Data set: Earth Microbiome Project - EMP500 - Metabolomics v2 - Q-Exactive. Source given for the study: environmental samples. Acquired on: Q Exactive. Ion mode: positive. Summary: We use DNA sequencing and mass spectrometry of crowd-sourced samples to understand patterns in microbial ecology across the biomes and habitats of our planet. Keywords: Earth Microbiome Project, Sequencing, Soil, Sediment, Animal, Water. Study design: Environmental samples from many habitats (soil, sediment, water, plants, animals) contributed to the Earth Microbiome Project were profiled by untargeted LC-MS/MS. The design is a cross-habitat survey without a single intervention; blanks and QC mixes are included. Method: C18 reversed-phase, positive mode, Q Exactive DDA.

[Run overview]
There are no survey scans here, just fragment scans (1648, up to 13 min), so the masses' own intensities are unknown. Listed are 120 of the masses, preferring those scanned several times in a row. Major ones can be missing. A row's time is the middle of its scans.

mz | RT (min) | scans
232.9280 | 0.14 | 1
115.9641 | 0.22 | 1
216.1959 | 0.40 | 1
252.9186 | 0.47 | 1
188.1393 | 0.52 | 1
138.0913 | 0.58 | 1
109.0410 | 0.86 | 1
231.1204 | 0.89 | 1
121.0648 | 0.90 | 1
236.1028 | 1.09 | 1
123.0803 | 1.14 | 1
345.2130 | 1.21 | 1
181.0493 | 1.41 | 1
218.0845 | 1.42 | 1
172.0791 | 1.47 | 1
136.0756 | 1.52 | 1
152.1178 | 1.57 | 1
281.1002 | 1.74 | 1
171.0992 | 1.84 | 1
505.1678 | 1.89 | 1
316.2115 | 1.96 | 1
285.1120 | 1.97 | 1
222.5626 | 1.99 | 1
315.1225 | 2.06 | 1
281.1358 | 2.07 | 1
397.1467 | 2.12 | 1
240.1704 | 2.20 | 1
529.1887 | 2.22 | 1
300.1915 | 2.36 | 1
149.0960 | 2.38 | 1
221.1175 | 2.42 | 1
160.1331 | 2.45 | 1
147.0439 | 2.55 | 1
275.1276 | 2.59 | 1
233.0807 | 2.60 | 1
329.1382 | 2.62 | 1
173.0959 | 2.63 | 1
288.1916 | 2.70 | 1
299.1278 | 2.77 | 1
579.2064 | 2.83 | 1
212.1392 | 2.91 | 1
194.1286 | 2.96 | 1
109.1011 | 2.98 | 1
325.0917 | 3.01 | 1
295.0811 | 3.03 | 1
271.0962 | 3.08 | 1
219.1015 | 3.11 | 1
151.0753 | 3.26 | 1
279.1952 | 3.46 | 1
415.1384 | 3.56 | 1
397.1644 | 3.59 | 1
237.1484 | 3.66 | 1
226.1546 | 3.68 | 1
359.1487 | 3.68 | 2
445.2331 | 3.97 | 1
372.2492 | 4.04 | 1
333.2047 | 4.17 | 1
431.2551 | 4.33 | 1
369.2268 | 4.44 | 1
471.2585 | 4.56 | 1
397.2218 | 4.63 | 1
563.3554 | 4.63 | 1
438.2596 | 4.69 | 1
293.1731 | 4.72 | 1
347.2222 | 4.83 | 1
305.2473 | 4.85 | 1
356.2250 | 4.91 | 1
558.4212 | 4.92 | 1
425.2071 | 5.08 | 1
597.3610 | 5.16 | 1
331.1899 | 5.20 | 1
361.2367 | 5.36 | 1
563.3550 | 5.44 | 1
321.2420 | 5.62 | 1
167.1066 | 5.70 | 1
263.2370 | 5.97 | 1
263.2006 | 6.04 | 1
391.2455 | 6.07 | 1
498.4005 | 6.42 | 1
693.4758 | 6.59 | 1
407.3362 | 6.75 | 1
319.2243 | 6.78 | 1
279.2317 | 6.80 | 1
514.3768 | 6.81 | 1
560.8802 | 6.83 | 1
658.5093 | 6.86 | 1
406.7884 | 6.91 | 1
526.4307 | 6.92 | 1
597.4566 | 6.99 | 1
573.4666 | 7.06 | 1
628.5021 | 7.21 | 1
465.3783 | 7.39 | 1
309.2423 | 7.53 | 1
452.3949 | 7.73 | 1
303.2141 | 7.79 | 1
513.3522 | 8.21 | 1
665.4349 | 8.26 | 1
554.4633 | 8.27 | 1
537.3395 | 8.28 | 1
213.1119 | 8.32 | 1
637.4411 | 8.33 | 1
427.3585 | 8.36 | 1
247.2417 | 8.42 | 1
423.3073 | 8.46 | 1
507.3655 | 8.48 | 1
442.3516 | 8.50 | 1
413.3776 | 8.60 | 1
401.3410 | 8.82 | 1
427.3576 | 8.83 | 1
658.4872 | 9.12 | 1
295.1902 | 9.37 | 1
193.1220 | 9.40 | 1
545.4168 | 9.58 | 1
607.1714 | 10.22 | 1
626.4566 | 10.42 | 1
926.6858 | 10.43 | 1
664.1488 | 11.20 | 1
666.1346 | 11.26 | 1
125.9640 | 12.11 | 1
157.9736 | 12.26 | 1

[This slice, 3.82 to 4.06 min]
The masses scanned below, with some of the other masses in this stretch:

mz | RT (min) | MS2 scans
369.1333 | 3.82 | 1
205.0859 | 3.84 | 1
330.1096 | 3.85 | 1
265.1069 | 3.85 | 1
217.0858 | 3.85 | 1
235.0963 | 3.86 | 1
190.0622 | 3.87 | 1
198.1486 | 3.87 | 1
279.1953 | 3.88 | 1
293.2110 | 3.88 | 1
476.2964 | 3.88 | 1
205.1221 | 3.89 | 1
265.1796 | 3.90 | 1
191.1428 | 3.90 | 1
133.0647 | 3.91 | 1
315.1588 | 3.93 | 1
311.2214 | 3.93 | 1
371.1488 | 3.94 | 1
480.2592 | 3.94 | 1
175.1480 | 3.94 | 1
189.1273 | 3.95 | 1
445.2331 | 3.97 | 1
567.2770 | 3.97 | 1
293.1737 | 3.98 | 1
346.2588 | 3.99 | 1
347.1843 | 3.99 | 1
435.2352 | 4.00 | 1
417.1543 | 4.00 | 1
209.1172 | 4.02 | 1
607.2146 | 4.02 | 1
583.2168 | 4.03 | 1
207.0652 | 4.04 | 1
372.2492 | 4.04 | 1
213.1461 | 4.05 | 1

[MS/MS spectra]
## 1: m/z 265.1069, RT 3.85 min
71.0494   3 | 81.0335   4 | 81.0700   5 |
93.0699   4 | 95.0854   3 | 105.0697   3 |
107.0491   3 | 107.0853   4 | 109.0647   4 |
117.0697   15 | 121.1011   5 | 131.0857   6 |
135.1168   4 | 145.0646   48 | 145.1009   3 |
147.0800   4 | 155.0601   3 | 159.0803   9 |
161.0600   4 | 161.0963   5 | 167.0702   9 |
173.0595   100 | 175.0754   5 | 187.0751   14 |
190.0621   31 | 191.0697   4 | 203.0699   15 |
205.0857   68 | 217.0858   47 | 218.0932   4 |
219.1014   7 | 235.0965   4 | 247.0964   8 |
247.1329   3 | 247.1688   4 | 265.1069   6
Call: Composition C14H17O5+; not identified further. Estimated probability 1.00.
Annotated peaks:
81.0700 C6H9+ loss of C8H8O5
93.0699 C7H9+ loss of C7H8O5
117.0697 C9H9+ loss of C5H8O5
121.1011 C9H13+ loss of C5H4O5
131.0857 C10H11+ loss of C4H6O5
135.1168 C10H15+ loss of C4H2O5
145.0646 C10H9O+ loss of C4H8O4
147.0800 C10H11O+ loss of C4H6O4
159.0803 C11H11O+ loss of C3H6O4
161.0600 C10H9O2+ loss of C4H8O3
161.0963 C11H13O+ loss of C3H4O4
167.0702 C9H11O3+ loss of C5H6O2
173.0595 C11H9O2+ loss of C3H8O3
175.0754 C11H11O2+ loss of C3H6O3
187.0751 C12H11O2+ loss of C2H6O3
190.0621 C11H10O3+•
203.0699 C12H11O3+ loss of C2H6O2
205.0857 C12H13O3+ loss of C2H4O2
217.0858 C13H13O3+ loss of CH4O2
219.1014 C13H15O3+ loss of CH2O2
235.0965 C13H15O4+ loss of CH2O
247.0964 C14H15O4+ loss of H2O
265.1069 C14H17O5+ (precursor)

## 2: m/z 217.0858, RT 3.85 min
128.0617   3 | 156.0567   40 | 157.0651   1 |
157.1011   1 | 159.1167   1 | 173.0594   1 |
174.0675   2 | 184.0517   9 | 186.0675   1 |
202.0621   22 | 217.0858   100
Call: Composition C13H13O3+; not identified further. Estimated probability 1.00.
Annotated peaks:
156.0567 C11H8O+•
184.0517 C12H8O2+•
202.0621 C12H10O3+•
217.0858 C13H13O3+ (precursor)

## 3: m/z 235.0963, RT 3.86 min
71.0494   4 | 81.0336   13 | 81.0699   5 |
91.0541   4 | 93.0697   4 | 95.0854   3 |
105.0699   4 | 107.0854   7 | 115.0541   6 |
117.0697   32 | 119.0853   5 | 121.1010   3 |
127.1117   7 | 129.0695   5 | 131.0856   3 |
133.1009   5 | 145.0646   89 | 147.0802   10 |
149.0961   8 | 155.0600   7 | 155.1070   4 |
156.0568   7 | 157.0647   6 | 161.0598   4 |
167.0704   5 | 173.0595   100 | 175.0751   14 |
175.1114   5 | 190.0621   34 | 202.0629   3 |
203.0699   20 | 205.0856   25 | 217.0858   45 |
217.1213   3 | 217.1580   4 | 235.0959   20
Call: Composition C13H15O4+; not identified further. Estimated probability 1.00.
Annotated peaks:
81.0336 C5H5O+ loss of C8H10O3
81.0699 C6H9+ loss of C7H6O4
91.0541 C7H7+ loss of C6H8O4
93.0697 C7H9+ loss of C6H6O4
107.0854 C8H11+ loss of C5H4O4
115.0541 C9H7+ loss of C4H8O4
117.0697 C9H9+ loss of C4H6O4
119.0853 C9H11+ loss of C4H4O4
129.0695 C10H9+ loss of C3H6O4
133.1009 C10H13+ loss of C3H2O4
145.0646 C10H9O+ loss of C3H6O3
147.0802 C10H11O+ loss of C3H4O3
149.0961 C10H13O+ loss of C3H2O3
157.0647 C11H9O+ loss of C2H6O3
167.0704 C9H11O3+ loss of C4H4O
173.0595 C11H9O2+ loss of C2H6O2
175.0751 C11H11O2+ loss of C2H4O2
190.0621 C11H10O3+•
203.0699 C12H11O3+ loss of CH4O
205.0856 C12H13O3+ loss of CH2O
217.0858 C13H13O3+ loss of H2O
235.0959 C13H15O4+ (precursor)

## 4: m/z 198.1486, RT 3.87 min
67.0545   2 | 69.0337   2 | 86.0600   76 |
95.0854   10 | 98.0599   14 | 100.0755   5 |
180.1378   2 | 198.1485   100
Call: Composition C11H20NO2+; not identified further. Estimated probability 1.00. Class: Pyrrolidines.
Annotated peaks:
86.0600 C4H8NO+ loss of C7H12O
95.0854 C7H11+ loss of C4H9NO2
98.0599 C5H8NO+ loss of C6H12O
100.0755 C5H10NO+ loss of C6H10O
198.1485 C11H20NO2+ (precursor)

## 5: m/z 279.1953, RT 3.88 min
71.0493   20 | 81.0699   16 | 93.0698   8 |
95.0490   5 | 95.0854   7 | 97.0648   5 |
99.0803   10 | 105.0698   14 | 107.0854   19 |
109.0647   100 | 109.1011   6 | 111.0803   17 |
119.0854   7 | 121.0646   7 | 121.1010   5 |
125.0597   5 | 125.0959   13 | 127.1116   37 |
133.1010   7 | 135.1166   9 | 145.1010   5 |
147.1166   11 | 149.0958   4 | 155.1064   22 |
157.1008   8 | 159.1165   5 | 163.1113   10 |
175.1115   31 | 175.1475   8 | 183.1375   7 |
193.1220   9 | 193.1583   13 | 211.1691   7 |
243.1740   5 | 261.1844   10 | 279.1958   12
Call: Composition C17H27O3+; not identified further. Estimated probability 0.99.
Annotated peaks:
71.0493 C4H7O+
81.0699 C6H9+ loss of C11H18O3
93.0698 C7H9+ loss of C10H18O3
95.0490 C6H7O+ loss of C11H20O2
95.0854 C7H11+ loss of C10H16O3
97.0648 C6H9O+ loss of C11H18O2
99.0803 C6H11O+ loss of C11H16O2
105.0698 C8H9+ loss of C9H18O3
107.0854 C8H11+ loss of C9H16O3
109.0647 C7H9O+ loss of C10H18O2
109.1011 C8H13+ loss of C9H14O3
111.0803 C7H11O+ loss of C10H16O2
119.0854 C9H11+ loss of C8H16O3
121.0646 C8H9O+ loss of C9H18O2
121.1010 C9H13+ loss of C8H14O3
125.0597 C7H9O2+ loss of C10H18O
125.0959 C8H13O+ loss of C9H14O2
127.1116 C8H15O+ loss of C9H12O2
133.1010 C10H13+ loss of C7H14O3
135.1166 C10H15+ loss of C7H12O3
145.1010 C11H13+ loss of C6H14O3
147.1166 C11H15+ loss of C6H12O3
149.0958 C10H13O+ loss of C7H14O2
155.1064 C9H15O2+ loss of C8H12O
159.1165 C12H15+ loss of C5H12O3
163.1113 C11H15O+ loss of C6H12O2
175.1115 C12H15O+ loss of C5H12O2
175.1475 C13H19+ loss of C4H8O3
183.1375 C11H19O2+ loss of C6H8O
193.1220 C12H17O2+ loss of C5H10O
193.1583 C13H21O+ loss of C4H6O2
211.1691 C13H23O2+ loss of C4H4O
243.1740 C17H23O+ loss of 2 H2O
261.1844 C17H25O2+ loss of H2O
279.1958 C17H27O3+ (precursor)

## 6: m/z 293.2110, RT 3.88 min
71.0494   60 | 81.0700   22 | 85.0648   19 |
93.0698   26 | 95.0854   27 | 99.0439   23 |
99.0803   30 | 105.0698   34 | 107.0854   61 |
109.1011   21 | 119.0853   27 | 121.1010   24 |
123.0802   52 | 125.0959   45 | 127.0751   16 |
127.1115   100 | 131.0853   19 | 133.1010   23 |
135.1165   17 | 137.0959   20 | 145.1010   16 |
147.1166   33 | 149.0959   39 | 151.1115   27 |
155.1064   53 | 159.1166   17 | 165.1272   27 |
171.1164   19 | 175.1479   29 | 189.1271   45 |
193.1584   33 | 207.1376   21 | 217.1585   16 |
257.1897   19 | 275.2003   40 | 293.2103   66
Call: Composition C18H29O3+; not identified further. Estimated probability 1.00.
Annotated peaks:
71.0494 C4H7O+
81.0700 C6H9+
85.0648 C5H9O+
93.0698 C7H9+
95.0854 C7H11+ loss of C11H18O3
99.0439 C5H7O2+ loss of C13H22O
99.0803 C6H11O+ loss of C12H18O2
105.0698 C8H9+ loss of C10H20O3
107.0854 C8H11+ loss of C10H18O3
109.1011 C8H13+ loss of C10H16O3
119.0853 C9H11+ loss of C9H18O3
121.1010 C9H13+ loss of C9H16O3
123.0802 C8H11O+ loss of C10H18O2
125.0959 C8H13O+ loss of C10H16O2
127.0751 C7H11O2+ loss of C11H18O
127.1115 C8H15O+ loss of C10H14O2
131.0853 C10H11+ loss of C8H18O3
133.1010 C10H13+ loss of C8H16O3
135.1165 C10H15+ loss of C8H14O3
137.0959 C9H13O+ loss of C9H16O2
145.1010 C11H13+ loss of C7H16O3
147.1166 C11H15+ loss of C7H14O3
149.0959 C10H13O+ loss of C8H16O2
151.1115 C10H15O+ loss of C8H14O2
155.1064 C9H15O2+ loss of C9H14O
159.1166 C12H15+ loss of C6H14O3
165.1272 C11H17O+ loss of C7H12O2
175.1479 C13H19+ loss of C5H10O3
189.1271 C13H17O+ loss of C5H12O2
193.1584 C13H21O+ loss of C5H8O2
207.1376 C13H19O2+ loss of C5H10O
217.1585 C15H21O+ loss of C3H8O2
257.1897 C18H25O+ loss of 2 H2O
275.2003 C18H27O2+ loss of H2O
293.2103 C18H29O3+ (precursor)

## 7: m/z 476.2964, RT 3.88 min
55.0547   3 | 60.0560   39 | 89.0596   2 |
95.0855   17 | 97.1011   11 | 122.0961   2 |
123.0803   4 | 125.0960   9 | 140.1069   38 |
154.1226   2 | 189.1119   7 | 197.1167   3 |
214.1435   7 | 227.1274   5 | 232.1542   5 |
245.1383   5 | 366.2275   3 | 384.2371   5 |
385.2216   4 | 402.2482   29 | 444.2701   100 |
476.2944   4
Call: Ion C22H42N3O8+, likely [M+H]+ of C22H41N3O8; structure open. Estimated probability 0.91.
Annotated peaks:
95.0855 C7H11+
97.1011 C7H13+
123.0803 C8H11O+
125.0960 C8H13O+
140.1069 C8H14NO+
189.1119 C9H17O4+
214.1435 C11H20NO3+
227.1274 C12H19O4+
232.1542 C11H22NO4+
245.1383 C12H21O5+
384.2371 C20H34NO6+ loss of C2H8N2O2
385.2216 C20H33O7+ loss of C2H9N3O
402.2482 C20H36NO7+ loss of C2H6N2O
444.2701 C21H38N3O7+ loss of CH4O
476.2944 C22H42N3O8+ (precursor)

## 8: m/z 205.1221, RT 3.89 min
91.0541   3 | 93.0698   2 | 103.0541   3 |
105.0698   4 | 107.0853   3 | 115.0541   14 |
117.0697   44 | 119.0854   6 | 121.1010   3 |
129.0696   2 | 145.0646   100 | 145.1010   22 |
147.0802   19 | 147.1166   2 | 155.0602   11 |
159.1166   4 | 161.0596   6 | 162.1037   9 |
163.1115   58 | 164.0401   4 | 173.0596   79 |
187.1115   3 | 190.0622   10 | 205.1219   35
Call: Composition C13H17O2+; not identified further. Estimated probability 1.00.
Annotated peaks:
105.0698 C8H9+ loss of C5H8O2
115.0541 C9H7+ loss of C4H10O2
117.0697 C9H9+ loss of C4H8O2
119.0854 C9H11+ loss of C4H6O2
145.0646 C10H9O+ loss of C3H8O
145.1010 C11H13+ loss of C2H4O2
147.0802 C10H11O+ loss of C3H6O
161.0596 C10H9O2+ loss of C3H8
163.1115 C11H15O+ loss of C2H2O
205.1219 C13H17O2+ (precursor)

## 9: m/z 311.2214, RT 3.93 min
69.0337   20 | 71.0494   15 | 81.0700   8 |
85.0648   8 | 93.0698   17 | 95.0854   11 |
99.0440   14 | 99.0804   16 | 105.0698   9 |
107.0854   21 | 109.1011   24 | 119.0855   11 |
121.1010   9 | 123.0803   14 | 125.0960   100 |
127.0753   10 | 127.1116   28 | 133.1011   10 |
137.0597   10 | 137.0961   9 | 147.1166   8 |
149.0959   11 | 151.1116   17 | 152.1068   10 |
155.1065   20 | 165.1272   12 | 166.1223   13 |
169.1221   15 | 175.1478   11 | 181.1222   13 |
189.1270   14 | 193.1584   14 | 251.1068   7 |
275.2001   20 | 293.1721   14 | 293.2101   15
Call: Composition C18H31O4+; not identified further. Estimated probability 1.00.
Annotated peaks:
69.0337 C4H5O+
71.0494 C4H7O+
81.0700 C6H9+
85.0648 C5H9O+
93.0698 C7H9+
95.0854 C7H11+
99.0440 C5H7O2+
99.0804 C6H11O+
105.0698 C8H9+
107.0854 C8H11+
109.1011 C8H13+
119.0855 C9H11+ loss of C9H20O4
121.1010 C9H13+ loss of C9H18O4
123.0803 C8H11O+ loss of C10H20O3
125.0960 C8H13O+ loss of C10H18O3
127.0753 C7H11O2+ loss of C11H20O2
127.1116 C8H15O+ loss of C10H16O3
133.1011 C10H13+ loss of C8H18O4
137.0597 C8H9O2+ loss of C10H22O2
137.0961 C9H13O+ loss of C9H18O3
147.1166 C11H15+ loss of C7H16O4
149.0959 C10H13O+ loss of C8H18O3
151.1116 C10H15O+ loss of C8H16O3
155.1065 C9H15O2+ loss of C9H16O2
165.1272 C11H17O+ loss of C7H14O3
169.1221 C10H17O2+ loss of C8H14O2
175.1478 C13H19+ loss of C5H12O4
181.1222 C11H17O2+ loss of C7H14O2
193.1584 C13H21O+ loss of C5H10O3
275.2001 C18H27O2+ loss of 2 H2O
293.2101 C18H29O3+ loss of H2O

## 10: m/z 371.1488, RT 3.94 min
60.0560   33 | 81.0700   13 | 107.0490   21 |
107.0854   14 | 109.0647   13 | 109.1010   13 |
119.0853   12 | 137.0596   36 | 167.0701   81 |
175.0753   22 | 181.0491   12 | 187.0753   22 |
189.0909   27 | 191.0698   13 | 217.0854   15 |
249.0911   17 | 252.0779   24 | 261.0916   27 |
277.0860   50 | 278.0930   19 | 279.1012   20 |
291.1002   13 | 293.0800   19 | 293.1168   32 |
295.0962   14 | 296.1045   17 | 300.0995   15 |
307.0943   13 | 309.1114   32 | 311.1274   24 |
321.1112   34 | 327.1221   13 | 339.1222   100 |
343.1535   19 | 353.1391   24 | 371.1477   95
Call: Composition C21H23O6+; not identified further. Estimated probability 0.98.
Annotated peaks:
81.0700 C6H9+
107.0490 C7H7O+
107.0854 C8H11+
109.0647 C7H9O+
109.1010 C8H13+
119.0853 C9H11+
137.0596 C8H9O2+
167.0701 C9H11O3+
175.0753 C11H11O2+ loss of C10H12O4
181.0491 C9H9O4+ loss of C12H14O2
187.0753 C12H11O2+ loss of C9H12O4
189.0909 C12H13O2+ loss of C9H10O4
191.0698 C11H11O3+ loss of C10H12O3
217.0854 C13H13O3+ loss of C8H10O3
249.0911 C17H13O2+ loss of C4H10O4
252.0779 C16H12O3+•
261.0916 C18H13O2+
277.0860 C18H13O3+
278.0930 C18H14O3+•
279.1012 C18H15O3+ loss of C3H8O3
293.0800 C18H13O4+
293.1168 C19H17O3+ loss of C2H6O3
295.0962 C18H15O4+ loss of C3H8O2
296.1045 C18H16O4+•
300.0995 C17H16O5+•
309.1114 C19H17O4+ loss of C2H6O2
311.1274 C19H19O4+ loss of C2H4O2
321.1112 C20H17O4+
327.1221 C19H19O5+ loss of C2H4O
339.1222 C20H19O5+ loss of CH4O
343.1535 C20H23O5+ loss of CO
353.1391 C21H21O5+ loss of H2O
371.1477 C21H23O6+ (precursor)

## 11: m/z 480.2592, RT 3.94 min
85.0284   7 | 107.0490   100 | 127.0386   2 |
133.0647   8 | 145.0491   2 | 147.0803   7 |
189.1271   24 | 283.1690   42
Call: [M+NH4]+ of 2-[1,7-bis(4-hydroxyphenyl)heptan-3-yloxy]-6-(hydroxymethyl)oxane-3,4,5-triol (C25H34O8); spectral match. OCC1OC(OC(CCCCc2ccc(O)cc2)CCc2ccc(O)cc2)C(O)C(O)C1O A positional isomer or stereoisomer could give the same spectrum. (Phenylpropanoids and polyketides / Diarylheptanoids).
Annotated peaks:
85.0284 C4H5O2+
107.0490 C7H7O+
133.0647 C9H9O+
147.0803 C10H11O+
189.1271 C13H17O+
283.1690 C19H23O2+ loss of C6H15NO6

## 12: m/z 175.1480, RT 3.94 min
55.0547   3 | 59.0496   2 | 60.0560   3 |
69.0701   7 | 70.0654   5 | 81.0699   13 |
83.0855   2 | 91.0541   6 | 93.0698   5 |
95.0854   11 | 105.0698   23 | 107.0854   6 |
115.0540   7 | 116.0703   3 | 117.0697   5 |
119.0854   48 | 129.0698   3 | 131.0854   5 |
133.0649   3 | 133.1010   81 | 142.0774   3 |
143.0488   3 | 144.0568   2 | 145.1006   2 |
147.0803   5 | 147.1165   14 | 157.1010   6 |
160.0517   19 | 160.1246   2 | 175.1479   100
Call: Composition C13H19+; not identified further. Estimated probability 1.00.
Annotated peaks:
69.0701 C5H9+ loss of C8H10
81.0699 C6H9+ loss of C7H10
91.0541 C7H7+ loss of C6H12
93.0698 C7H9+ loss of C6H10
95.0854 C7H11+ loss of C6H8
105.0698 C8H9+ loss of C5H10
107.0854 C8H11+ loss of C5H8
117.0697 C9H9+ loss of C4H10
119.0854 C9H11+ loss of C4H8
131.0854 C10H11+ loss of C3H8
133.1010 C10H13+ loss of C3H6
147.1165 C11H15+ loss of C2H4
175.1479 C13H19+ (precursor)

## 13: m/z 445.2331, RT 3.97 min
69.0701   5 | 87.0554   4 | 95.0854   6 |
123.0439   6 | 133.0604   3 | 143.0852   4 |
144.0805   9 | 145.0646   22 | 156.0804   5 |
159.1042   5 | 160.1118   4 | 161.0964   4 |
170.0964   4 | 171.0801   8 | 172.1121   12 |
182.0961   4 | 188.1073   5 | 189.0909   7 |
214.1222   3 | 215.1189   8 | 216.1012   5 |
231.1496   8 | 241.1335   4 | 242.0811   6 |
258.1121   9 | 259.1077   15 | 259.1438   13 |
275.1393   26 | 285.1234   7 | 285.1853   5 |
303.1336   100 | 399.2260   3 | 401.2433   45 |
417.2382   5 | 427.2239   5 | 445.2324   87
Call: Ion formula probably C24H33N2O6+. Estimated probability 0.63.
Annotated peaks:
69.0701 C5H9+
95.0854 C7H11+
123.0439 C7H7O2+
144.0805 C10H10N+
145.0646 C10H9O+
156.0804 C11H10N+
170.0964 C12H12N+
171.0801 C12H11O+
172.1121 C12H14N+
188.1073 C12H14NO+
189.0909 C12H13O2+
216.1012 C13H14NO2+
231.1496 C14H19N2O+
242.0811 C14H12NO3+
258.1121 C15H16NO3+ loss of C9H17NO3
259.1077 C14H15N2O3+ loss of C10H18O3
259.1438 C15H19N2O2+ loss of C9H14O4
275.1393 C15H19N2O3+ loss of C9H14O3
285.1234 C16H17N2O3+ loss of C8H16O3
285.1853 C19H25O2+ loss of C5H8N2O4
303.1336 C16H19N2O4+ loss of C8H14O2
401.2433 C23H33N2O4+ loss of CO2
417.2382 C23H33N2O5+ loss of CO
445.2324 C24H33N2O6+ (precursor)

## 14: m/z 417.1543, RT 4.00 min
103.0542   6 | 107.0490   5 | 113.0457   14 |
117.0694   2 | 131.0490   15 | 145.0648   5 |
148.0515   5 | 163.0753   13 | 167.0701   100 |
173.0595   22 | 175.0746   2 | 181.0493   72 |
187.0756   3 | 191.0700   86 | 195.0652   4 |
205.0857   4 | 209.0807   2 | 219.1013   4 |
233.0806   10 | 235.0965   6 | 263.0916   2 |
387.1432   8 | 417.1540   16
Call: Composition C22H25O8+; not identified further. Estimated probability 1.00.
Annotated peaks:
103.0542 C8H7+
107.0490 C7H7O+
131.0490 C9H7O+
145.0648 C10H9O+
163.0753 C10H11O2+
167.0701 C9H11O3+
173.0595 C11H9O2+
181.0493 C9H9O4+
191.0700 C11H11O3+
205.0857 C12H13O3+
233.0806 C13H13O4+ loss of C9H12O4
235.0965 C13H15O4+ loss of C9H10O4
387.1432 C21H23O7+ loss of CH2O
417.1540 C22H25O8+ (precursor)

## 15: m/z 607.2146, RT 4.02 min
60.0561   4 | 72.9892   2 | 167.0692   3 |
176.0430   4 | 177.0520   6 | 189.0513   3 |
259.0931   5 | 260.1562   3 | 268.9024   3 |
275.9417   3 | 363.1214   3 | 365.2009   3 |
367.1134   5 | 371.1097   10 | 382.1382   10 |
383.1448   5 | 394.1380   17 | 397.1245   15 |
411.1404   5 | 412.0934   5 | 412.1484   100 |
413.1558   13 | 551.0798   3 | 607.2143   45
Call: Ion C31H36NaO11+, likely [M+Na]+ of C31H36O11; structure open. Estimated probability 0.96. Class: 2-arylbenzofuran flavonoids.
Annotated peaks:
177.0520 C8H10NaO3+
259.0931 C13H16NaO4+
371.1097 C18H20NaO7+
394.1380 C21H23NaO6+•
397.1245 C20H22NaO7+
411.1404 C21H24NaO7+ loss of C10H12O4
412.1484 C21H25NaO7+•
413.1558 C21H26NaO7+ loss of C10H10O4
607.2143 C31H36NaO11+ (precursor)

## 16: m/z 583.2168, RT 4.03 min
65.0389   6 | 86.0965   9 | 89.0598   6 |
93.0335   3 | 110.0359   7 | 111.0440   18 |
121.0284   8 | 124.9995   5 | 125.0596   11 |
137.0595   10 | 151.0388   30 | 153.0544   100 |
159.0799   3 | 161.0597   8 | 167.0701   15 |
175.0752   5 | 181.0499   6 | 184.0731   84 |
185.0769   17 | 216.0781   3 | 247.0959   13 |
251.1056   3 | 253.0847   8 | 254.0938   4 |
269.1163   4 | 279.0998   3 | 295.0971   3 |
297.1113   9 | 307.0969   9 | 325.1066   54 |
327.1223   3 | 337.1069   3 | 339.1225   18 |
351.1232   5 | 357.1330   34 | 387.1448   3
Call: By mass alone: 153.0544 C8H9O3+, 125.0596 C7H9O2+, 111.0440 C6H7O2+, 89.0598 C4H9O2+, 86.0965 C5H12N+, 65.0389 C5H5+. No confident formula. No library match.

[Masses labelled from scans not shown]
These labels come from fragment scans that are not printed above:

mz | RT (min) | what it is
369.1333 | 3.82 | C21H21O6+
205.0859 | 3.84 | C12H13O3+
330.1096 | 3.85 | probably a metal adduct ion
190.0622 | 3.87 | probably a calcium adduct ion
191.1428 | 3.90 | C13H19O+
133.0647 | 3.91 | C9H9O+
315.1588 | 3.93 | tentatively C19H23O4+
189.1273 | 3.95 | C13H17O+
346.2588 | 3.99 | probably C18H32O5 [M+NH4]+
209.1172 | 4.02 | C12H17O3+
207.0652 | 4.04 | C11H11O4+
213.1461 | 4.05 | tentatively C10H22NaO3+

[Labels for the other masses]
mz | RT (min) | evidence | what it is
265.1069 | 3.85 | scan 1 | C14H17O5+
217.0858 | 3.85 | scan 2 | C13H13O3+
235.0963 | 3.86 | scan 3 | C13H15O4+
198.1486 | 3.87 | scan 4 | C11H20NO2+
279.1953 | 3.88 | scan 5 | C17H27O3+
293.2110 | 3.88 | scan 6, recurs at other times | C18H29O3+ (perhaps background, or a peak's tail)
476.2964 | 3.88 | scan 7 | probably C22H41N3O8 [M+H]+
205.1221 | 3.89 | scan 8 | C13H17O2+
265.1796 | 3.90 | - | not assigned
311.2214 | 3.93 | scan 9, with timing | probably [M+H-H2O]+ of the molecule that gives 346.2588 (C18H32O5)
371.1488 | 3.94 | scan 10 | C21H23O6+
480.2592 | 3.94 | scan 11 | putatively 2-[1,7-bis(4-hydroxyphenyl)heptan-3-yloxy]-6-(hydroxymethyl)oxane-3,4,5-triol or an isomer, C25H34O8 [M+NH4]+
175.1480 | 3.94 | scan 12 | C13H19+
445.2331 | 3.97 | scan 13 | tentatively C24H33N2O6+
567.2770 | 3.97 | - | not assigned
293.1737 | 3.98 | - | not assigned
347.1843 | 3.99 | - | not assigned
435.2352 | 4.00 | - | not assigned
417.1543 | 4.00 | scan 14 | C22H25O8+
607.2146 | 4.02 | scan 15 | probably C31H36O11 [M+Na]+
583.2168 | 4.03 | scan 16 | not assigned
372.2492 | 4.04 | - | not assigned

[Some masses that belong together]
- At 3.99 min, 2 masses probably come from one molecule, C18H32O5: 346.2588 [M+NH4]+ and 311.2214 [M+H-H2O]+.